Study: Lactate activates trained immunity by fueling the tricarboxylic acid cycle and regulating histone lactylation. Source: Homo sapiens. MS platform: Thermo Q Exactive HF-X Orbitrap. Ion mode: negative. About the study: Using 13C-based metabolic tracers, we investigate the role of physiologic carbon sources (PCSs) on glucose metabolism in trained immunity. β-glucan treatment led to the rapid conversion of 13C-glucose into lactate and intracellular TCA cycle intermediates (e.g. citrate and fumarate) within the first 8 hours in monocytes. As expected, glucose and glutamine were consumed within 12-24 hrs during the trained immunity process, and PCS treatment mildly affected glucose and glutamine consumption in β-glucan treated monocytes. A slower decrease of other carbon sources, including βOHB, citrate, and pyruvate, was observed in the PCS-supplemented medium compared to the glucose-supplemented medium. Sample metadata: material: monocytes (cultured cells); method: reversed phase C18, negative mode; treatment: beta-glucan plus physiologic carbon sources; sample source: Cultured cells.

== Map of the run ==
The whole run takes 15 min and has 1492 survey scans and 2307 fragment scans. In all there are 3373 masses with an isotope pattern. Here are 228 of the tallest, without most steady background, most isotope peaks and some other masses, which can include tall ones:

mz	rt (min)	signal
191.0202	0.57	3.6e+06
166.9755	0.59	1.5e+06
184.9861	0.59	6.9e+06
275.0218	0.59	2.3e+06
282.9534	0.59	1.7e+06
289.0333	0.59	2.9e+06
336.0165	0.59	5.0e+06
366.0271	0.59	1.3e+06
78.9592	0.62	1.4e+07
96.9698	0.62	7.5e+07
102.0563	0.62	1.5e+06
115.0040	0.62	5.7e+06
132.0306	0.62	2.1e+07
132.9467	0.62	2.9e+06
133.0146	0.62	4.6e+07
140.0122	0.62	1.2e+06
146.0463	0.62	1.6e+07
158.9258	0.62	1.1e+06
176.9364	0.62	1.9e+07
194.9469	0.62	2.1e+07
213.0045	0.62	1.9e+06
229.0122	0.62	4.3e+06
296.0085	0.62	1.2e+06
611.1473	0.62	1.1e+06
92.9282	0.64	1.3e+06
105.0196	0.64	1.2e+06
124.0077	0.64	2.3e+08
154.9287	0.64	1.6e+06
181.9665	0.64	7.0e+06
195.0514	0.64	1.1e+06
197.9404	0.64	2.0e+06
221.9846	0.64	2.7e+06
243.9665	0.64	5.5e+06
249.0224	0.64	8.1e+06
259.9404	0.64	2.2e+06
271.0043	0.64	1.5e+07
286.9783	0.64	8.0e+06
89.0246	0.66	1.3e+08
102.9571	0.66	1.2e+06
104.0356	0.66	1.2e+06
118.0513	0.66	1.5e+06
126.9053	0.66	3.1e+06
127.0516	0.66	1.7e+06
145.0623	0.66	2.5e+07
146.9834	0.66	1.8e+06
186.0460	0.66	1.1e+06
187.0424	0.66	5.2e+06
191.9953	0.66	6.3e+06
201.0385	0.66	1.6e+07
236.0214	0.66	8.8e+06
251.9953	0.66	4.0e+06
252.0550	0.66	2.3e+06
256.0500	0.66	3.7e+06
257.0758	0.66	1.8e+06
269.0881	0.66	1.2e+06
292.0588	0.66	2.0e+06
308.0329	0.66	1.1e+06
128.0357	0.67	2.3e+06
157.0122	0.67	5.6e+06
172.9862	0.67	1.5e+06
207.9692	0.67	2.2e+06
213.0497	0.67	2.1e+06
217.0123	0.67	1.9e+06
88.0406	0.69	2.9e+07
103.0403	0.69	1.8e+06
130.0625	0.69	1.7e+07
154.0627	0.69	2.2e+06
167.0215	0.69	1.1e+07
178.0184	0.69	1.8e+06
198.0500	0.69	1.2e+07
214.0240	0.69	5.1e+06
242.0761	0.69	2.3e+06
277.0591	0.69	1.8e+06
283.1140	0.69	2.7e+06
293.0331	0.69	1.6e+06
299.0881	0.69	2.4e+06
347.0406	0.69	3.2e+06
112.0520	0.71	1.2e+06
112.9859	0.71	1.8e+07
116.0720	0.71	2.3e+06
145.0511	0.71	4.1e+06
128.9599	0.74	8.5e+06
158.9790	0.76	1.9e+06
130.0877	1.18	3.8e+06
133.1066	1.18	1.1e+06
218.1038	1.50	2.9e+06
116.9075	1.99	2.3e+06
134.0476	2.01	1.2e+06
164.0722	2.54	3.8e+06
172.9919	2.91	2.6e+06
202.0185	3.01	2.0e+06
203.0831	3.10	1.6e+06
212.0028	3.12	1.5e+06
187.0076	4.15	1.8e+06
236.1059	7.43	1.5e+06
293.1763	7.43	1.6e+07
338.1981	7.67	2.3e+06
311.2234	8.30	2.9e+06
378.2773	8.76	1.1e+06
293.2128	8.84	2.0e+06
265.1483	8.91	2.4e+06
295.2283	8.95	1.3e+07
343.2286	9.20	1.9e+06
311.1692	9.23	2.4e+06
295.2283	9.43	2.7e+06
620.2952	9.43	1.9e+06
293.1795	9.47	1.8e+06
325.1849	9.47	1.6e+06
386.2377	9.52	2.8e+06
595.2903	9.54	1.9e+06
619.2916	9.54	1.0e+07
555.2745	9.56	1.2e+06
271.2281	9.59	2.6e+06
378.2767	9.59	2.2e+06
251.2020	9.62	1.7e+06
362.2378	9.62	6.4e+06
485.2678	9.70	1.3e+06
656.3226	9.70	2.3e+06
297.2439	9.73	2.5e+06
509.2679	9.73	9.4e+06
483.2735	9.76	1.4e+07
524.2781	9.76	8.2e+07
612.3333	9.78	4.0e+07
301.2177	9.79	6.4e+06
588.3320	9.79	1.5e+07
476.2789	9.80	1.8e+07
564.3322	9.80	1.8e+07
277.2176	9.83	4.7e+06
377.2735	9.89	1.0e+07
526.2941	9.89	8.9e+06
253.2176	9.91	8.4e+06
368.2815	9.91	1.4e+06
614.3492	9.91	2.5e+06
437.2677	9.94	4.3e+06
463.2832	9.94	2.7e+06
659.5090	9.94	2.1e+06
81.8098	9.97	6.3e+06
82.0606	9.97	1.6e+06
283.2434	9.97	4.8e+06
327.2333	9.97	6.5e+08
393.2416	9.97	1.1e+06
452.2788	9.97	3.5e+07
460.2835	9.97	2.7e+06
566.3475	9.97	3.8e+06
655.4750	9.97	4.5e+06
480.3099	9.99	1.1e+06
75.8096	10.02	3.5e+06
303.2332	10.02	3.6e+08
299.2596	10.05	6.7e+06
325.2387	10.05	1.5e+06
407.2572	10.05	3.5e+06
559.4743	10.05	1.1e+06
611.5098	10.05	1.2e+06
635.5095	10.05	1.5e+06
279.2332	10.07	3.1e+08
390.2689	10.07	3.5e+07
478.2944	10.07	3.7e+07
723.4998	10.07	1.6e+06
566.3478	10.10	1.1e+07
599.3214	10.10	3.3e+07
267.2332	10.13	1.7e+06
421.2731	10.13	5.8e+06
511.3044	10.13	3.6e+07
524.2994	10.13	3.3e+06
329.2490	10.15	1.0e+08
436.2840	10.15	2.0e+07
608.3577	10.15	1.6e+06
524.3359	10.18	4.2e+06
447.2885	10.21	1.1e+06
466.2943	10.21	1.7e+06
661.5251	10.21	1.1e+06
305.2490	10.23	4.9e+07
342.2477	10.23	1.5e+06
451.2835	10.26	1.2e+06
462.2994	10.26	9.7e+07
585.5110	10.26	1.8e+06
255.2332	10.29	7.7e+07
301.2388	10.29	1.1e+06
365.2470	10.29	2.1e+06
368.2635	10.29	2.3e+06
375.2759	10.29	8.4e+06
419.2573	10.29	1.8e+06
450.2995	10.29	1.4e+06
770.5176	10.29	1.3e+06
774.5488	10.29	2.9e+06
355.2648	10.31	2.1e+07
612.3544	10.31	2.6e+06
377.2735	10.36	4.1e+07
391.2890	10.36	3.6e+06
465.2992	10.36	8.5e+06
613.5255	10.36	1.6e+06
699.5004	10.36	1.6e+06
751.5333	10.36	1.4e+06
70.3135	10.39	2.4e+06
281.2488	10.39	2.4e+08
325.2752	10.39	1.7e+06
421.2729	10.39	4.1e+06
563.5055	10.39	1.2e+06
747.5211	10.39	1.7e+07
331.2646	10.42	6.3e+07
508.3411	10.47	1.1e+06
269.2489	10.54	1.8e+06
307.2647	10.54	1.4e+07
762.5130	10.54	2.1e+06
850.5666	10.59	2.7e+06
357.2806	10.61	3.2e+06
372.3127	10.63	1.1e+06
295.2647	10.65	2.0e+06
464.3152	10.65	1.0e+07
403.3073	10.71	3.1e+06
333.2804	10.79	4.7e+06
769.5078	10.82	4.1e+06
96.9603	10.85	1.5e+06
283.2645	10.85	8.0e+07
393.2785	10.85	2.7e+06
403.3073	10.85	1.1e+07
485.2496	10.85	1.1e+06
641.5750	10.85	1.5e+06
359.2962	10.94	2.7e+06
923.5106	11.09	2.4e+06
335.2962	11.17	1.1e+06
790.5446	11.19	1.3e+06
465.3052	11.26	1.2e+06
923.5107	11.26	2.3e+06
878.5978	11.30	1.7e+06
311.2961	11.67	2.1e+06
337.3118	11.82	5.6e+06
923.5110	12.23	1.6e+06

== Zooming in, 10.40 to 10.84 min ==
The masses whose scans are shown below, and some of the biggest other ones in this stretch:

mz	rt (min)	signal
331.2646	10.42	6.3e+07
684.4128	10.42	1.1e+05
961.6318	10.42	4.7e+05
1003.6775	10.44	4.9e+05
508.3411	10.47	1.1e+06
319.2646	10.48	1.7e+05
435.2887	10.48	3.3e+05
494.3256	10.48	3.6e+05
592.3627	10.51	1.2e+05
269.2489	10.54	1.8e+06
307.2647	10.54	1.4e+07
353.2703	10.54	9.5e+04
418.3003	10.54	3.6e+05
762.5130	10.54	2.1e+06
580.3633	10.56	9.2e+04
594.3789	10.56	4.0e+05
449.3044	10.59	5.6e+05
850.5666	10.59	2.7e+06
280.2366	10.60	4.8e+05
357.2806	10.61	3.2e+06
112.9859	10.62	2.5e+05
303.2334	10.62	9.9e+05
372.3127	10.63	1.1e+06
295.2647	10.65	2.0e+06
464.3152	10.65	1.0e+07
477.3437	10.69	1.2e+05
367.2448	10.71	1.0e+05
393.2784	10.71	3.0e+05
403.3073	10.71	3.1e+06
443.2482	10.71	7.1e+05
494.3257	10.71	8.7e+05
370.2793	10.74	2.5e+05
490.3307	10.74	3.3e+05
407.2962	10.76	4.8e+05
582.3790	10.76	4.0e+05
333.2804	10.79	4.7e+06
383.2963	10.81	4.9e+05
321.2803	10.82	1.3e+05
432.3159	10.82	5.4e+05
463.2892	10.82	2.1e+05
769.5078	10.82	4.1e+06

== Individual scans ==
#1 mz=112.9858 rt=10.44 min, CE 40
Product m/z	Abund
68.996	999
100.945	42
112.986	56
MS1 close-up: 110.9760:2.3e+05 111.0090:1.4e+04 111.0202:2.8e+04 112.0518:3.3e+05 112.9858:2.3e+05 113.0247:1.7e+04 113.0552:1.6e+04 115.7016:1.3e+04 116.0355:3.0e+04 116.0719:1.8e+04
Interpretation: Likely Trifluoroacetic acid, O=C(O)C(F)(F)F (C2HF3O2, [M-H]-). Class: Carboxylic acids and derivatives. This scan alone may not settle the call.
Peak assignments:
112.986 C2F3O2- (precursor)
68.996 CF3- (CO2 lost)
Ranked candidates for C2HF3O2 [M-H]-:
Trifluoroacetic acid, O=C(O)C(F)(F)F: 0.76
something else: 0.24

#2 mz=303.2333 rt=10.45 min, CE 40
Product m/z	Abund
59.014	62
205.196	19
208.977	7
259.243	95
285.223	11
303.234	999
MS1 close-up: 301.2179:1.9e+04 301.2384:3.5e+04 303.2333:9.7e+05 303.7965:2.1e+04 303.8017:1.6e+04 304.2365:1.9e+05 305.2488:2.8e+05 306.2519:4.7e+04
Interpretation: Ion formula C20H31O2-; adduct and structure open. Class: Fatty Acyls. Possibly formed in the source.
Peak assignments:
303.234 C20H31O2- (precursor)
285.223 C20H29O- (H2O lost)
259.243 C19H31- (CO2 lost)
205.196 C15H25- (C5H6O2 lost)
59.014 C2H3O2-

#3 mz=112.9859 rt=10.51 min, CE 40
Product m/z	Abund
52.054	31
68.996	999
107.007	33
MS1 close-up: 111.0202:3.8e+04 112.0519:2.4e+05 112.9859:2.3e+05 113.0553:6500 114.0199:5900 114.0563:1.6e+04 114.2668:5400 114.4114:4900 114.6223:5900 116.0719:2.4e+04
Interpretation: [M-H]- of C2HF3O2; best candidate, uncertain: Trifluoroacetic acid, O=C(O)C(F)(F)F. Class: Carboxylic acids and derivatives.
Peak assignments:
68.996 CF3- (CO2 lost)
Ranked candidates for C2HF3O2 [M-H]-:
Trifluoroacetic acid, O=C(O)C(F)(F)F: 0.56
2,2-difluoro-2-hydroxyacetyl fluoride, O=C(F)C(O)(F)F: 0.08
3,3,4-trifluorodioxetane, FC1OOC1(F)F: 0.03
something else: 0.33

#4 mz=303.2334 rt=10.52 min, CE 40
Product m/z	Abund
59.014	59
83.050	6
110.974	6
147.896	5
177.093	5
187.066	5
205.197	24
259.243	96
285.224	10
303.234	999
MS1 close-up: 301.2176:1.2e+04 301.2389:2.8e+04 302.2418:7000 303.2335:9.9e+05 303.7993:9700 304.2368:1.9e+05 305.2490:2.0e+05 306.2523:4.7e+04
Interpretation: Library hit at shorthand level: FA 20:4 | C20H32O2 | [M-H]-. Double-bond position and branching are not determined. Belongs to fatty acid.
Peak assignments:
303.234 C20H31O2- (precursor)
285.224 C20H29O- (H2O lost)
259.243 C19H31- (CO2 lost)
205.197 C15H25- (C5H6O2 lost)
177.093 C11H13O2- (C9H18 lost)
83.050 C5H7O-
59.014 C2H3O2-

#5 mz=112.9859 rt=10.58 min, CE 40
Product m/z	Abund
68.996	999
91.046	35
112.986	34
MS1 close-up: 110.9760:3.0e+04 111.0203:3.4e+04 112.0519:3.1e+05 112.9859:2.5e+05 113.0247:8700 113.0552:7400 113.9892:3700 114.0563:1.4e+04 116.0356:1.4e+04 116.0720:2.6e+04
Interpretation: [M-H]- of C2HF3O2; best candidate, uncertain: Trifluoroacetic acid, O=C(O)C(F)(F)F. Class: Carboxylic acids and derivatives. This scan alone may not settle the call.
Peak assignments:
112.986 C2F3O2- (precursor)
68.996 CF3- (CO2 lost)
Ranked candidates for C2HF3O2 [M-H]-:
Trifluoroacetic acid, O=C(O)C(F)(F)F: 0.51
2,2-difluoro-2-hydroxyacetyl fluoride, O=C(F)C(O)(F)F: 0.07
3,3,4-trifluorodioxetane, FC1OOC1(F)F: 0.03
something else: 0.39

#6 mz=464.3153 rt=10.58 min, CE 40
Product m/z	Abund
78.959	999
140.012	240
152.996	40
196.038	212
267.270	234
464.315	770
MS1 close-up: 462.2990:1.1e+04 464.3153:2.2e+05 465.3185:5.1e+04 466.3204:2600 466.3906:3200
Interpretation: Ion formula C23H47NO6P-; adduct and structure open. Class: Glycerophospholipids.
Peak assignments:
464.315 C23H47NO6P- (precursor)
267.270 C18H35O- (C5H12NO5P lost)
196.038 C5H11NO5P-
140.012 C2H7NO4P-
78.959 O3P-

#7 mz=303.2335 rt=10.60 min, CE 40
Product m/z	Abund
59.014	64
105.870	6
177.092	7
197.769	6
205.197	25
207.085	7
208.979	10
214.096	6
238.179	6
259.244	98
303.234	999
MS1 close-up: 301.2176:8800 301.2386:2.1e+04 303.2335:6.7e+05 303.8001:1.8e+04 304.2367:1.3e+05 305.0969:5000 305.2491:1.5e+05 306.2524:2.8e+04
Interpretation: Ion formula C20H31O2-; adduct and structure open. Class: Fatty Acyls. Possibly formed in the source.
Peak assignments:
303.234 C20H31O2- (precursor)
259.244 C19H31- (CO2 lost)
205.197 C15H25- (C5H6O2 lost)
177.092 C11H13O2- (C9H18 lost)
59.014 C2H3O2-

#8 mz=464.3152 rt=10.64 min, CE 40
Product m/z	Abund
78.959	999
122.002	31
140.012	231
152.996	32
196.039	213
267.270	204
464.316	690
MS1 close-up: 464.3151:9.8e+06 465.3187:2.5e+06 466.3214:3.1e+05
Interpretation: Ion formula C23H47NO6P-; adduct and structure open. Class: Glycerophospholipids.
Peak assignments:
464.316 C23H47NO6P- (precursor)
267.270 C18H35O- (C5H12NO5P lost)
196.039 C5H11NO5P-
140.012 C2H7NO4P-
78.959 O3P-

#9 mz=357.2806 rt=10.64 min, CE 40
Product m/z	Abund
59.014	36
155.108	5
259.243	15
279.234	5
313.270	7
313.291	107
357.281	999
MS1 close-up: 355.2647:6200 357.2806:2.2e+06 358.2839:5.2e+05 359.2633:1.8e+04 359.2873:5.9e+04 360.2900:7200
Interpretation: Tentatively the lipid FA 24:5 (C24H38O2, [M-H]-).
Peak assignments:
357.281 C24H37O2- (precursor)
313.291 C23H37- (CO2 lost)
279.234 C18H31O2- (C6H6 lost)
259.243 C19H31- (C5H6O2 lost)
155.108 C9H15O2-
59.014 C2H3O2-

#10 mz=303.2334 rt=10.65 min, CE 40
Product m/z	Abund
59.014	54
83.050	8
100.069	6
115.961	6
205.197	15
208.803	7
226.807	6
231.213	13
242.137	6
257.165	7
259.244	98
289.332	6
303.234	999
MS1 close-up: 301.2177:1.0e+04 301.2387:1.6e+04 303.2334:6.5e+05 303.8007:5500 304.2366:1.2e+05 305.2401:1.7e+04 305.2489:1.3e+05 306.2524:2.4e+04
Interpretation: Ion formula C20H31O2-; adduct and structure open. Class: Fatty Acyls. Possibly formed in the source.
Peak assignments:
303.234 C20H31O2- (precursor)
259.244 C19H31- (CO2 lost)
231.213 C17H27- (C3H4O2 lost)
205.197 C15H25- (C5H6O2 lost)
83.050 C5H7O-
59.014 C2H3O2-

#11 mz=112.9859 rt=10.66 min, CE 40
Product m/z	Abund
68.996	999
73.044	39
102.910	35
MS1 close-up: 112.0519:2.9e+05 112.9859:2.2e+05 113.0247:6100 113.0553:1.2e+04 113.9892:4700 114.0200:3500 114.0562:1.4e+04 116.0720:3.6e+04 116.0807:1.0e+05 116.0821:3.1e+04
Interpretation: [M-H]- of C2HF3O2; best candidate, uncertain: Trifluoroacetic acid, O=C(O)C(F)(F)F. Class: Carboxylic acids and derivatives.
Peak assignments:
68.996 CF3- (CO2 lost)
Ranked candidates for C2HF3O2 [M-H]-:
Trifluoroacetic acid, O=C(O)C(F)(F)F: 0.56
2,2-difluoro-2-hydroxyacetyl fluoride, O=C(F)C(O)(F)F: 0.08
3,3,4-trifluorodioxetane, FC1OOC1(F)F: 0.04
something else: 0.32

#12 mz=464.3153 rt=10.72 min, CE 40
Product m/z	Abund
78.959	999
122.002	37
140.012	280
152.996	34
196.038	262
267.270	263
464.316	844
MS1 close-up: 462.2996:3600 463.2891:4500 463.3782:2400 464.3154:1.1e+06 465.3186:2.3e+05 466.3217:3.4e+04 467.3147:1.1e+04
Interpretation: Ion formula C23H47NO6P-; adduct and structure open. Class: Glycerophospholipids.
Peak assignments:
464.316 C23H47NO6P- (precursor)
267.270 C18H35O- (C5H12NO5P lost)
196.038 C5H11NO5P-
140.012 C2H7NO4P-
78.959 O3P-

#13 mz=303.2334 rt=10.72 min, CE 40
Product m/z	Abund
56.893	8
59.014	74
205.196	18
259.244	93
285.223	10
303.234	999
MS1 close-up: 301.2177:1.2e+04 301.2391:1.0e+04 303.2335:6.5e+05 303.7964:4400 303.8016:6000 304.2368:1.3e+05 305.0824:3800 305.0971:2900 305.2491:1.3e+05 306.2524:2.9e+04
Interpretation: Ion formula C20H31O2-; adduct and structure open. Class: Fatty Acyls. Possibly formed in the source.
Peak assignments:
303.234 C20H31O2- (precursor)
285.223 C20H29O- (H2O lost)
259.244 C19H31- (CO2 lost)
205.196 C15H25- (C5H6O2 lost)
59.014 C2H3O2-

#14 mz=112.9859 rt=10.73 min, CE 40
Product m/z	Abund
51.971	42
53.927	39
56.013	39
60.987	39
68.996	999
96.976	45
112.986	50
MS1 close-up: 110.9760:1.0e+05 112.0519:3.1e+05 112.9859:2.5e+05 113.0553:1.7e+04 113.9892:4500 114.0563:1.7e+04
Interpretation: C2F3O2-; most likely C2HF3O2 as [M-H]-. No structure assigned. Class: Carboxylic acids and derivatives.
Peak assignments:
112.986 C2F3O2- (precursor)
68.996 CF3- (CO2 lost)
Ranked candidates for C2HF3O2 [M-H]-:
Trifluoroacetic acid, O=C(O)C(F)(F)F: 0.50
2,2-difluoro-2-hydroxyacetyl fluoride, O=C(F)C(O)(F)F: 0.07
3,3,4-trifluorodioxetane, FC1OOC1(F)F: 0.04
something else: 0.39

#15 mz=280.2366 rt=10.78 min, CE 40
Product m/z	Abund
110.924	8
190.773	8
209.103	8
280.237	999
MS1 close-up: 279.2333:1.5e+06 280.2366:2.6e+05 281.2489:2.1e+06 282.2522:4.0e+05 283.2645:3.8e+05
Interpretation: Best ion formula, uncertain: C18H31O2-. The selected precursor is its M+1 isotope peak.

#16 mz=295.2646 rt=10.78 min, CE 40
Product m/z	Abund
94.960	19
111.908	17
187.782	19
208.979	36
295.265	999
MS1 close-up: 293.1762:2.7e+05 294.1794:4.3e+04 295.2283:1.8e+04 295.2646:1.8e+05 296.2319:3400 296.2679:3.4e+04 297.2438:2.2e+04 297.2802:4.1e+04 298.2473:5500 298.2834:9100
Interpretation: Best ion formula, uncertain: C19H35O2-.

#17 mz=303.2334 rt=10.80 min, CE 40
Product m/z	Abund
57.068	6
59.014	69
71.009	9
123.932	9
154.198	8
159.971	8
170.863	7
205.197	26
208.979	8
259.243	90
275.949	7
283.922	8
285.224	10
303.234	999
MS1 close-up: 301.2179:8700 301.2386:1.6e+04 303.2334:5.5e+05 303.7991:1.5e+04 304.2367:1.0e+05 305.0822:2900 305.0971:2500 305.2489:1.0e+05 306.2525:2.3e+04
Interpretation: Ion formula C20H31O2-; adduct and structure open. Class: Fatty Acyls. Possibly formed in the source.
Peak assignments:
303.234 C20H31O2- (precursor)
285.224 C20H29O- (H2O lost)
259.243 C19H31- (CO2 lost)
205.197 C15H25- (C5H6O2 lost)
59.014 C2H3O2-

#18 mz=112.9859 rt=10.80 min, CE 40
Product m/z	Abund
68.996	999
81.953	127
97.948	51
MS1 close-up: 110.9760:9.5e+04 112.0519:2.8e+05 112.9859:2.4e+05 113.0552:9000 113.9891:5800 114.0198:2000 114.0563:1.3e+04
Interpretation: [M-H]- of C2HF3O2; a weak lead is Trifluoroacetic acid, O=C(O)C(F)(F)F or something close to it. Class: Carboxylic acids and derivatives.
Peak assignments:
68.996 CF3- (CO2 lost)
Ranked candidates for C2HF3O2 [M-H]-:
Trifluoroacetic acid, O=C(O)C(F)(F)F: 0.49
something else: 0.51

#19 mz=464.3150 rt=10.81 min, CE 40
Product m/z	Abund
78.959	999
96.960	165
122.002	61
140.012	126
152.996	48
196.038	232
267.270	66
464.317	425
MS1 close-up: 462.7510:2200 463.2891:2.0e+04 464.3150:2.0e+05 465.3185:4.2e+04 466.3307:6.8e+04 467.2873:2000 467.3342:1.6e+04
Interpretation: C23H47NO6P-; most likely C23H48NO6P as [M-H]-. No structure assigned. Class: Glycerophospholipids.
Peak assignments:
464.317 C23H47NO6P- (precursor)
267.270 C18H35O- (C5H12NO5P lost)
196.038 C5H11NO5P-
152.996 C3H6O5P-
140.012 C2H7NO4P-
122.002 C2H5NO3P-
78.959 O3P-

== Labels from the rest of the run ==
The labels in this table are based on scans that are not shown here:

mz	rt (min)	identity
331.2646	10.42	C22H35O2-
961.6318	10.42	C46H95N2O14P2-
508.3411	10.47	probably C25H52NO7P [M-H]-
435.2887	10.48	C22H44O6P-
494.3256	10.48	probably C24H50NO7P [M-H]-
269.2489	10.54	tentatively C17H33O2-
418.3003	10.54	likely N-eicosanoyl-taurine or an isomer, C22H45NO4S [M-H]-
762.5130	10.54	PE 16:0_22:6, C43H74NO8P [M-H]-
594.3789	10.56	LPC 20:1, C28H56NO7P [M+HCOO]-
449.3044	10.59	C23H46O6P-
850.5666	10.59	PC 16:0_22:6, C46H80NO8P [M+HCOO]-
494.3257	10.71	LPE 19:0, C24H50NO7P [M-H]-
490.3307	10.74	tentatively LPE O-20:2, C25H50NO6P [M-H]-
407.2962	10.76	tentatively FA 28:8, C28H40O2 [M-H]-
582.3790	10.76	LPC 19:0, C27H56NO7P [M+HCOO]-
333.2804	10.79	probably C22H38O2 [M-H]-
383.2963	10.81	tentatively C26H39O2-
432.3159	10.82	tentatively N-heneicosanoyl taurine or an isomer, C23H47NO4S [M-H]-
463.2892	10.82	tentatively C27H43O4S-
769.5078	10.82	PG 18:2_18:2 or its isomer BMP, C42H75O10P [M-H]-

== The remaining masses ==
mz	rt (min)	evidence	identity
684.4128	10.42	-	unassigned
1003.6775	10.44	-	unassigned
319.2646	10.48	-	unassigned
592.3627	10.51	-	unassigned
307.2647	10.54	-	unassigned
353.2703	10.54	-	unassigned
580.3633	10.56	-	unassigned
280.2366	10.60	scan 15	perhaps an isotope peak of C18H31O2-
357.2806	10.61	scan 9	tentatively FA 24:5, C24H38O2 [M-H]-
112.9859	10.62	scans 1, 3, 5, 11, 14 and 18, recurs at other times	likely Trifluoroacetic acid, C2HF3O2 [M-H]-, usually a lab contaminant (perhaps background, or a peak's tail)
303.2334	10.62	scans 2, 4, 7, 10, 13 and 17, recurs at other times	putatively FA 20:4, C20H32O2 [M-H]- (perhaps background, or a peak's tail)
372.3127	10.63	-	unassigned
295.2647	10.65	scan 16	tentatively C19H35O2-
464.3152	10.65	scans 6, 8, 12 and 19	probably C23H48NO6P [M-H]-
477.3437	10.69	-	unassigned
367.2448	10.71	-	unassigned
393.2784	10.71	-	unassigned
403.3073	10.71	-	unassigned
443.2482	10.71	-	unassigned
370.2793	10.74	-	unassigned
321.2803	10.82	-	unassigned